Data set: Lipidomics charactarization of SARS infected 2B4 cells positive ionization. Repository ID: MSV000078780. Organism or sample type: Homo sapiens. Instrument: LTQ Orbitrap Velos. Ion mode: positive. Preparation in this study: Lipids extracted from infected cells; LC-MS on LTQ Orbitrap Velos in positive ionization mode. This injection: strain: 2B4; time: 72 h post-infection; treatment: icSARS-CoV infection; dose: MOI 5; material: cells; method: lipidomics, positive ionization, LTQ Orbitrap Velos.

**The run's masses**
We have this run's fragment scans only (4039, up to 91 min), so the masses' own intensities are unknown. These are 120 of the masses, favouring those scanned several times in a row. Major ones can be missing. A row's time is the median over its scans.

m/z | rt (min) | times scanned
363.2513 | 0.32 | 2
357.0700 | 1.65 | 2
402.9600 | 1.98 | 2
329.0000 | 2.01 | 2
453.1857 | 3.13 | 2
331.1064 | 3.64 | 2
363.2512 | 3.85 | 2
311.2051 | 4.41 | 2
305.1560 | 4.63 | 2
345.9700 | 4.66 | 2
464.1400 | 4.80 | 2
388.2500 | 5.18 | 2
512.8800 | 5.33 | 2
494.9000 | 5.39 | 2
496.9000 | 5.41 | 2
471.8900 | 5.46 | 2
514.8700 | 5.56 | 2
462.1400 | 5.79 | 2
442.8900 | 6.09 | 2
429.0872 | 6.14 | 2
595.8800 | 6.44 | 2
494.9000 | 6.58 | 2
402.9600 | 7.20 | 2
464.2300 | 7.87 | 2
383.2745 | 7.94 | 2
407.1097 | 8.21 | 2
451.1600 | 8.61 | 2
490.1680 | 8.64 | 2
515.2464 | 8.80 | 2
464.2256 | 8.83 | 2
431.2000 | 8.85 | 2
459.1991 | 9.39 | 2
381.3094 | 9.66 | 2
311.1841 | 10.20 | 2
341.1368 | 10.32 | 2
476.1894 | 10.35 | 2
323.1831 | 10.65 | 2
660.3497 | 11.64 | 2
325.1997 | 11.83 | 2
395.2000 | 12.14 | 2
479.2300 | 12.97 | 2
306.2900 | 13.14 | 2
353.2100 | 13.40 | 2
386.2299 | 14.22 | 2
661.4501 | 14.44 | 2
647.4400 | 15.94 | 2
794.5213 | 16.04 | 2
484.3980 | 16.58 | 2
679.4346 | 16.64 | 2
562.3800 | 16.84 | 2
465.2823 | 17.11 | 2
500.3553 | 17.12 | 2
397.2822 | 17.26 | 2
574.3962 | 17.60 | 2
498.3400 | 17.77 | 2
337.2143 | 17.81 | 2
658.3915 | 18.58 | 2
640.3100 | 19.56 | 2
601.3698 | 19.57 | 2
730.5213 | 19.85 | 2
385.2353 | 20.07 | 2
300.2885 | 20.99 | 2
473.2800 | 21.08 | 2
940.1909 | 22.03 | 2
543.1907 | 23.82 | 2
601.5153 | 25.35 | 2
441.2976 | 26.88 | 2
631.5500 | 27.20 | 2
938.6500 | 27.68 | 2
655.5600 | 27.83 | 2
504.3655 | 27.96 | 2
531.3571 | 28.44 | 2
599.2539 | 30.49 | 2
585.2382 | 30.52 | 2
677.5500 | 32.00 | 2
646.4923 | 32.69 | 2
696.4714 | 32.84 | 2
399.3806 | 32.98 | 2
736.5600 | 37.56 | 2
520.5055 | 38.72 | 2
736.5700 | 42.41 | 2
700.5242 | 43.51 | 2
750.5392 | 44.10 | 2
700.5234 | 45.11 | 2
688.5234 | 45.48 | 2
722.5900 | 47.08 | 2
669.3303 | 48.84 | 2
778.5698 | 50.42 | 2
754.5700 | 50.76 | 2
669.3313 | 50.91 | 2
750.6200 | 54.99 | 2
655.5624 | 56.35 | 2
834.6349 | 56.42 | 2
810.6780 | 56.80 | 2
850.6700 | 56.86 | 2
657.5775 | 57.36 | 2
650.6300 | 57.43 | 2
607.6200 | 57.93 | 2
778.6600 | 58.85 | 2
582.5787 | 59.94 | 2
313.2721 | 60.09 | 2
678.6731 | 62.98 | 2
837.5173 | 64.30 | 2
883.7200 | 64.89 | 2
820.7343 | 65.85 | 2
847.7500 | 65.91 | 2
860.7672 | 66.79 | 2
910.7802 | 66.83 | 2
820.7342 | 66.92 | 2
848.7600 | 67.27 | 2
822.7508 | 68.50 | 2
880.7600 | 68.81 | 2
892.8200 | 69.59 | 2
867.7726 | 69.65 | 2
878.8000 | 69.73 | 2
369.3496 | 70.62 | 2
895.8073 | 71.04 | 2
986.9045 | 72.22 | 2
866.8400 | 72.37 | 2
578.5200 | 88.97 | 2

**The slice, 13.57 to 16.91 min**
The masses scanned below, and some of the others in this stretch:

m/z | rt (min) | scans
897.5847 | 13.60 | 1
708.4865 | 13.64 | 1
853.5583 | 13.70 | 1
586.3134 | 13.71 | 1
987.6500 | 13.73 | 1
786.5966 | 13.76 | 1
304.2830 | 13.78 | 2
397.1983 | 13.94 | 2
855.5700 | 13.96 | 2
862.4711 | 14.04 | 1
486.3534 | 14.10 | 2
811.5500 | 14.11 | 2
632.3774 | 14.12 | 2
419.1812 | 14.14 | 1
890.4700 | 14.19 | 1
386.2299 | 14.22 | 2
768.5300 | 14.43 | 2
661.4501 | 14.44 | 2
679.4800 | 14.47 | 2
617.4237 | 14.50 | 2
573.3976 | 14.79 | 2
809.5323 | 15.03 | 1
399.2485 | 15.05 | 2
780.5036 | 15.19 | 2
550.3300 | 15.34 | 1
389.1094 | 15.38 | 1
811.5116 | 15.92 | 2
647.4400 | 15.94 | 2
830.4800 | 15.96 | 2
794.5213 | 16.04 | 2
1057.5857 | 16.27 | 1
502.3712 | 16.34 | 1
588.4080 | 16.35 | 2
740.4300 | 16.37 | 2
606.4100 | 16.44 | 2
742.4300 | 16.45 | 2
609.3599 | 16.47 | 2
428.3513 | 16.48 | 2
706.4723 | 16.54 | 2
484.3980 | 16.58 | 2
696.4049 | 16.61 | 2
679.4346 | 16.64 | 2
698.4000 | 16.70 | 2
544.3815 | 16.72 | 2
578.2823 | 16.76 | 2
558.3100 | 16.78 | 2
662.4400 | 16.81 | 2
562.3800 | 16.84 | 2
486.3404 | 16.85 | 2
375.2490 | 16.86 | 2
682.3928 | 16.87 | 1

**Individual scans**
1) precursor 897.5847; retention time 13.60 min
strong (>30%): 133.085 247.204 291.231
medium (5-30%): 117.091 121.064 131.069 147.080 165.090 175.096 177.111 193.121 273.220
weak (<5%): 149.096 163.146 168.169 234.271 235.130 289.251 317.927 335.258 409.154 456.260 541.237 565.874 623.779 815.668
Small ions: 133.085 C6H13O3+, 121.064 C8H9O+, 117.091 C6H13O2+.

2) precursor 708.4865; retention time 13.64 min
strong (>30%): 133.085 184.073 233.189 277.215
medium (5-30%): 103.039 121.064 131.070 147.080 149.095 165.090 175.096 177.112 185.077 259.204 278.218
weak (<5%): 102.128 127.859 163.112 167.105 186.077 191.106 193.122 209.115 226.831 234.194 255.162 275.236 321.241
Formula candidates: C36H70NO12+, score 0.62. The first would be C36H66O12 as [M+NH4]+. Assuming C36H70NO12+: assigned product ions: 321.241 C20H33O3+, 277.215 C18H29O2+, 275.236 C19H31O+, 259.204 C18H27O+, 233.189 C16H25O+, 191.106 C12H15O2+, 177.112 C8H17O4+, 175.096 C8H15O4+, 167.105 C10H15O2+, 165.090 C10H13O2+, 149.095 C10H13O+, 147.080 C10H11O+, 133.085 C6H13O3+, 131.070 C6H11O3+, 121.064 C8H9O+, 103.039 C4H7O3+.

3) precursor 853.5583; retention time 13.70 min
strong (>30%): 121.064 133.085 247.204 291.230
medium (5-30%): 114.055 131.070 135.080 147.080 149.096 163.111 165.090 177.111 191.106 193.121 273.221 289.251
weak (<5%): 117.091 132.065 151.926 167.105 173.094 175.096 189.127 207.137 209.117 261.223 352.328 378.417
Small ions: 149.096 C10H13O+, 135.080 C9H11O+, 133.085 C6H13O3+, 131.070 C6H11O3+, 121.064 C8H9O+, 114.055 C5H8NO2+.

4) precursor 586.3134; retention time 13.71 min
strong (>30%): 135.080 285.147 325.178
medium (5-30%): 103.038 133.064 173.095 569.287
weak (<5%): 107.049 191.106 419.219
Tentatively CC(C)(c1ccc(O)cc1)c1ccc(OCC(O)COc2ccc(C(C)(C)c3ccc(OCC4CO4)cc3)cc2)cc1 or a related isomer (C36H40O6, [M+NH4]+). (p = 0.50).
Candidates for C36H40O6 [M+NH4]+, with the chance of each: 0.22 CC(C)(c1ccc(O)cc1)c1ccc(OCC(O)COc2ccc(C(C)(C)c3ccc(OCC4CO4)cc3)cc2)cc1; 0.22 CC1(C)c2ccc(cc2)OCC(O)COc2ccc(cc2)C(C)(C)c2ccc(cc2)OCC(O)COc2ccc1cc2; 0.56 none of these
Peak formulas, by exact mass: m/z 103.038 C4H7O3+; m/z 133.064 C9H9O+; m/z 135.080 C9H11O+; m/z 173.095 C12H13O+; m/z 191.106 C12H15O2+; m/z 285.147 C18H21O3+; m/z 325.178 C21H25O3+; m/z 419.219 C27H31O4+; m/z 569.287 C36H41O6+

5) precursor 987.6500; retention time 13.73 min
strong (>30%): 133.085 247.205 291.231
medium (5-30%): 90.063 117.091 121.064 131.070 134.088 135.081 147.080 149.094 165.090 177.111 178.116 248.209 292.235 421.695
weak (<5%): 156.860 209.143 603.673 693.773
Small ions: 133.085 C6H13O3+, 131.070 C6H11O3+, 121.064 C8H9O+, 117.091 C6H13O2+.

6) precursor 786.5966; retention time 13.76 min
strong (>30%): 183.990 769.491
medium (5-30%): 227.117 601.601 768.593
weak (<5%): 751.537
Tentative composition C44H85NO8P+. Some main peaks are unassigned, so the spectrum may be mixed.

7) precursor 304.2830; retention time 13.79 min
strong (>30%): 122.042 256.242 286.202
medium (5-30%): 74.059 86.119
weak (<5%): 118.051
Tentative composition C17H38NO3+. A better scan would help confirm this. Some main peaks are unassigned, so the spectrum may be mixed.

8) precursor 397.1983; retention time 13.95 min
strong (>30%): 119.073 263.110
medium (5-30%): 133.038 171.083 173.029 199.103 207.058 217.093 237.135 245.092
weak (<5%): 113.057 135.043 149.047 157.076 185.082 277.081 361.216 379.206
The ion is C24H29O5+. A better scan would help confirm this. Some main peaks are unassigned, so the spectrum may be mixed.

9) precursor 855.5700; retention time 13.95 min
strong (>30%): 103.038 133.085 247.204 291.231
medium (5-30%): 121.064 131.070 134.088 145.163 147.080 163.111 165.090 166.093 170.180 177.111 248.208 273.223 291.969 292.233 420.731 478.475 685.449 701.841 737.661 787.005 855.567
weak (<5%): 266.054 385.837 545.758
Small ions: 163.111 C11H15O+, 133.085 C6H13O3+, 131.070 C6H11O3+, 121.064 C8H9O+, 103.038 C4H7O3+.

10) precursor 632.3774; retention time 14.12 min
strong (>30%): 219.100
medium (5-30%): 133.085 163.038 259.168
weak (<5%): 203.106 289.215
Small ions: 133.085 C6H13O3+. Formula candidates: C35H54NO9+, score 0.32.

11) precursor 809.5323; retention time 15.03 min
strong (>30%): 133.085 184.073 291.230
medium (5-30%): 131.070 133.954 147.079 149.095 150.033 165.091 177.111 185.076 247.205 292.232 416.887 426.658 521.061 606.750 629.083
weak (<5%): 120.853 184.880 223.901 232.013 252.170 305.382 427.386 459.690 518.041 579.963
Small ions: 165.091 C10H13O2+, 133.085 C6H13O3+, 131.070 C6H11O3+.

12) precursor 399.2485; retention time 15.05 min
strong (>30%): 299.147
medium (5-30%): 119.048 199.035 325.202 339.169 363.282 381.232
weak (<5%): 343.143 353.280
The ion is C18H40O7P+. A better scan would help confirm this. Some main peaks are unassigned, so the spectrum may be mixed.

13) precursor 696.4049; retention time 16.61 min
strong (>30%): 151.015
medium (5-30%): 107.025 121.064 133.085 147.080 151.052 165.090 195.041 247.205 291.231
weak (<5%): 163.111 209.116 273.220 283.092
Small ions: 133.085 C6H13O3+, 121.064 C8H9O+. Formula candidates: C33H63NO12P+, score 0.38.

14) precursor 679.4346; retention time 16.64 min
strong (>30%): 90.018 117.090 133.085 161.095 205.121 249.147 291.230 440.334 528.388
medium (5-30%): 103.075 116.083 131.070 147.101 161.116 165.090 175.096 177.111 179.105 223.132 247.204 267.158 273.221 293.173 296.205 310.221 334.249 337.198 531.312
Tentative composition C33H63N2O12+. (p = 0.56).
Peak formulas, by exact mass: m/z 90.018 C2H4NO3+; m/z 103.075 C5H11O2+; m/z 117.090 C6H13O2+; m/z 131.070 C6H11O3+; m/z 133.085 C6H13O3+; m/z 147.101 C7H15O3+; m/z 161.095 C11H13O+; m/z 161.116 C8H17O3+; m/z 165.090 C10H13O2+; m/z 175.096 C8H15O4+; m/z 177.111 C8H17O4+; m/z 179.105 C11H15O2+; m/z 205.121 C13H17O2+; m/z 223.132 C13H19O3+; m/z 247.204 C17H27O+; m/z 249.147 C15H21O3+; m/z 267.158 C15H23O4+; m/z 273.221 C19H29O+; m/z 291.230 C19H31O2+; m/z 293.173 C17H25O4+; m/z 296.205 C13H30NO6+; m/z 310.221 C14H32NO6+; m/z 334.249 C21H34O3+•; m/z 337.198 C19H29O5+; m/z 440.334 C25H46NO5+; m/z 528.388 C29H54NO7+

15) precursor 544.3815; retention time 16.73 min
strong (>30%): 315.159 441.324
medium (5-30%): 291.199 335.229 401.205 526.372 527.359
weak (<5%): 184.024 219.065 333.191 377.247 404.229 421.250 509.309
Tentative composition C29H54NO8+. A better scan would help confirm this. (p = 0.69).
Peak formulas, by exact mass: m/z 184.024 C7H6NO5+; m/z 333.191 C16H29O7+; m/z 441.324 C28H43NO3+•; m/z 526.372 C29H52NO7+

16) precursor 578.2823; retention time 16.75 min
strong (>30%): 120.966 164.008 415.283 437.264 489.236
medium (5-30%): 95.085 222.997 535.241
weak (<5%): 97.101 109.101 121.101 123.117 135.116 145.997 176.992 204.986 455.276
Tentative composition C28H46NNaO8P+.
Peak formulas, by exact mass: m/z 95.085 C7H11+; m/z 109.101 C8H13+; m/z 145.997 C2H6NNaO3P+; m/z 164.008 C2H8NNaO4P+; m/z 176.992 C3H7NaO5P+; m/z 222.997 C4H9NaO7P+; m/z 415.283 C26H39O4+; m/z 437.264 C26H38NaO4+; m/z 489.236 C25H39NaO6P+; m/z 535.241 C26H41NaO8P+

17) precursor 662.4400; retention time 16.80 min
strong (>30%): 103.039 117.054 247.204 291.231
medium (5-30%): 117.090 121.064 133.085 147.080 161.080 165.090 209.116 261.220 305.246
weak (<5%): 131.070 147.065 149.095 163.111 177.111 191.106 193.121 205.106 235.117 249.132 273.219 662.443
Tentatively CCCCCCCCCc1ccc(OCCOCCOCCOCCOCCOCCOCCOCCOCC(=O)OC)cc1 or a related isomer (C34H60O11, [M+NH4]+). (p = 0.52). Likely class: Phenol ethers.
Candidates for C34H60O11 [M+NH4]+, with the chance of each: 0.41 CCCCCCCCCc1ccc(OCCOCCOCCOCCOCCOCCOCCOCCOCC(=O)OC)cc1; 0.17 CCCCCCCCCc1ccc(OCCOCCOCCOCCOCCOCCOCCOCCOCCC(=O)O)cc1; 0.42 none of these
Peak formulas, by exact mass: m/z 103.039 C4H7O3+; m/z 117.054 C5H9O3+; m/z 117.090 C6H13O2+; m/z 121.064 C8H9O+; m/z 133.085 C6H13O3+; m/z 147.065 C6H11O4+; m/z 147.080 C10H11O+; m/z 149.095 C10H13O+; m/z 161.080 C7H13O4+; m/z 165.090 C10H13O2+; m/z 191.106 C12H15O2+; m/z 205.106 C9H17O5+; m/z 209.116 C12H17O3+; m/z 247.204 C17H27O+; m/z 249.132 C11H21O6+; m/z 261.220 C18H29O+; m/z 291.231 C19H31O2+; m/z 305.246 C20H33O2+; m/z 662.443 C34H64NO11+ (precursor)

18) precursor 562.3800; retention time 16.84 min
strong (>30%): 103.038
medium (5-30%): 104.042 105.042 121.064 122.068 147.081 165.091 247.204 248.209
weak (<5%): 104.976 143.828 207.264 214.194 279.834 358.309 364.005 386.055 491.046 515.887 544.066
Small ions: 165.091 C10H13O2+, 103.038 C4H7O3+.

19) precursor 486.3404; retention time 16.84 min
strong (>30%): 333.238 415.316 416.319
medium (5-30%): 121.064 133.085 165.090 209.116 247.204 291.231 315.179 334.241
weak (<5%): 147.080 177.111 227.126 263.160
C26H48NO7+; most likely C26H44O7 as [M+NH4]+. No structure assigned.

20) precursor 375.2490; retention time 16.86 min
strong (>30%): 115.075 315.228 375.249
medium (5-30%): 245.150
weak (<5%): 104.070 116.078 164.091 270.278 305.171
Tentative composition C21H36NaO4+. This ion alone may not settle the call. (p = 0.70).
Peak formulas, by exact mass: m/z 115.075 C6H11O2+; m/z 245.150 C14H22NaO2+; m/z 305.171 C16H26NaO4+; m/z 315.228 C19H32NaO2+; m/z 375.249 C21H36NaO4+ (precursor)

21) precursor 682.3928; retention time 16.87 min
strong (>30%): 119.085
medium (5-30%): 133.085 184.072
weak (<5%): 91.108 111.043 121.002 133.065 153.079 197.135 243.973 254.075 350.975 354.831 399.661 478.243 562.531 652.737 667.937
Small ions: 133.085 C6H13O3+, 119.085 C9H11+.

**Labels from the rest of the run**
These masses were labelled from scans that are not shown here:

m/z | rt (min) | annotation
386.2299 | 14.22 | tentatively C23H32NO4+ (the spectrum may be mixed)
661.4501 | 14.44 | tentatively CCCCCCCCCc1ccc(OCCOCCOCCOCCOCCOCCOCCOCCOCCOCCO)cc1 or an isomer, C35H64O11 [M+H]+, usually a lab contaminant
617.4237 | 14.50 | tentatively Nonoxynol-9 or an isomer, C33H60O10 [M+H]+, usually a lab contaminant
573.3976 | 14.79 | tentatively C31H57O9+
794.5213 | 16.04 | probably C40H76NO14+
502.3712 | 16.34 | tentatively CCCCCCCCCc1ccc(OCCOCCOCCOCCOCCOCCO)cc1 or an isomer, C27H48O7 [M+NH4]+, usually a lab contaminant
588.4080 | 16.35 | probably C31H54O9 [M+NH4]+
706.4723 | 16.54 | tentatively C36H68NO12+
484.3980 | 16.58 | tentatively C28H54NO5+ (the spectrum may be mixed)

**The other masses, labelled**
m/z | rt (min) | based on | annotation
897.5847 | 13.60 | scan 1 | unknown
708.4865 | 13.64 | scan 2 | unknown
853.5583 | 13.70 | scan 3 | unknown
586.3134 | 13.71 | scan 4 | tentatively CC(C)(c1ccc(O)cc1)c1ccc(OCC(O)COc2ccc(C(C)(C)c3ccc(OCC4CO4)cc3)cc2)cc1 or an isomer, C36H40O6 [M+NH4]+, usually a lab contaminant
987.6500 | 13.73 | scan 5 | unknown
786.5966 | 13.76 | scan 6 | tentatively C44H85NO8P+ (the spectrum may be mixed)
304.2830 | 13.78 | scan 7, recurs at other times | tentatively C17H38NO3+ (the spectrum may be mixed) (perhaps background, or a peak's tail)
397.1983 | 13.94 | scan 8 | probably C24H29O5+ (the spectrum may be mixed)
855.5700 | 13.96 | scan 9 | unknown
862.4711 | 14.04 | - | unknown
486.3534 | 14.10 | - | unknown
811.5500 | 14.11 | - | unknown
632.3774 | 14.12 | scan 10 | unknown
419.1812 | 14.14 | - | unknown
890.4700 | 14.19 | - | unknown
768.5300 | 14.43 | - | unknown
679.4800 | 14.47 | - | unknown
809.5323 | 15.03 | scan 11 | unknown
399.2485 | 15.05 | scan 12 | probably C18H40O7P+ (the spectrum may be mixed)
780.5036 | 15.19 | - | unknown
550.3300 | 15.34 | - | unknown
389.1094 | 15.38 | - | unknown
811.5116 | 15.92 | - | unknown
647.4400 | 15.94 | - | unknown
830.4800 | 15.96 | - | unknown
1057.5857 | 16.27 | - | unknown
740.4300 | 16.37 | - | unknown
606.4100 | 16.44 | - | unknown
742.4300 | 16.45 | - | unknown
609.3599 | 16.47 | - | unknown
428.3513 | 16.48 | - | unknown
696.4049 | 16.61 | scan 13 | unknown
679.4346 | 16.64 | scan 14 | tentatively C33H63N2O12+
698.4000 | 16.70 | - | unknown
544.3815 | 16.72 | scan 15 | tentatively C29H54NO8+
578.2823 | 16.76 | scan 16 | tentatively C28H46NNaO8P+
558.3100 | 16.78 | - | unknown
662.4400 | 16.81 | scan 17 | tentatively CCCCCCCCCc1ccc(OCCOCCOCCOCCOCCOCCOCCOCCOCC(=O)OC)cc1 or an isomer, C34H60O11 [M+NH4]+, usually a lab contaminant
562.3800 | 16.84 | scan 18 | unknown
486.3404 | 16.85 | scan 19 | probably C26H44O7 [M+NH4]+
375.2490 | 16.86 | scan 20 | tentatively C21H36NaO4+
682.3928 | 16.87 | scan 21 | unknown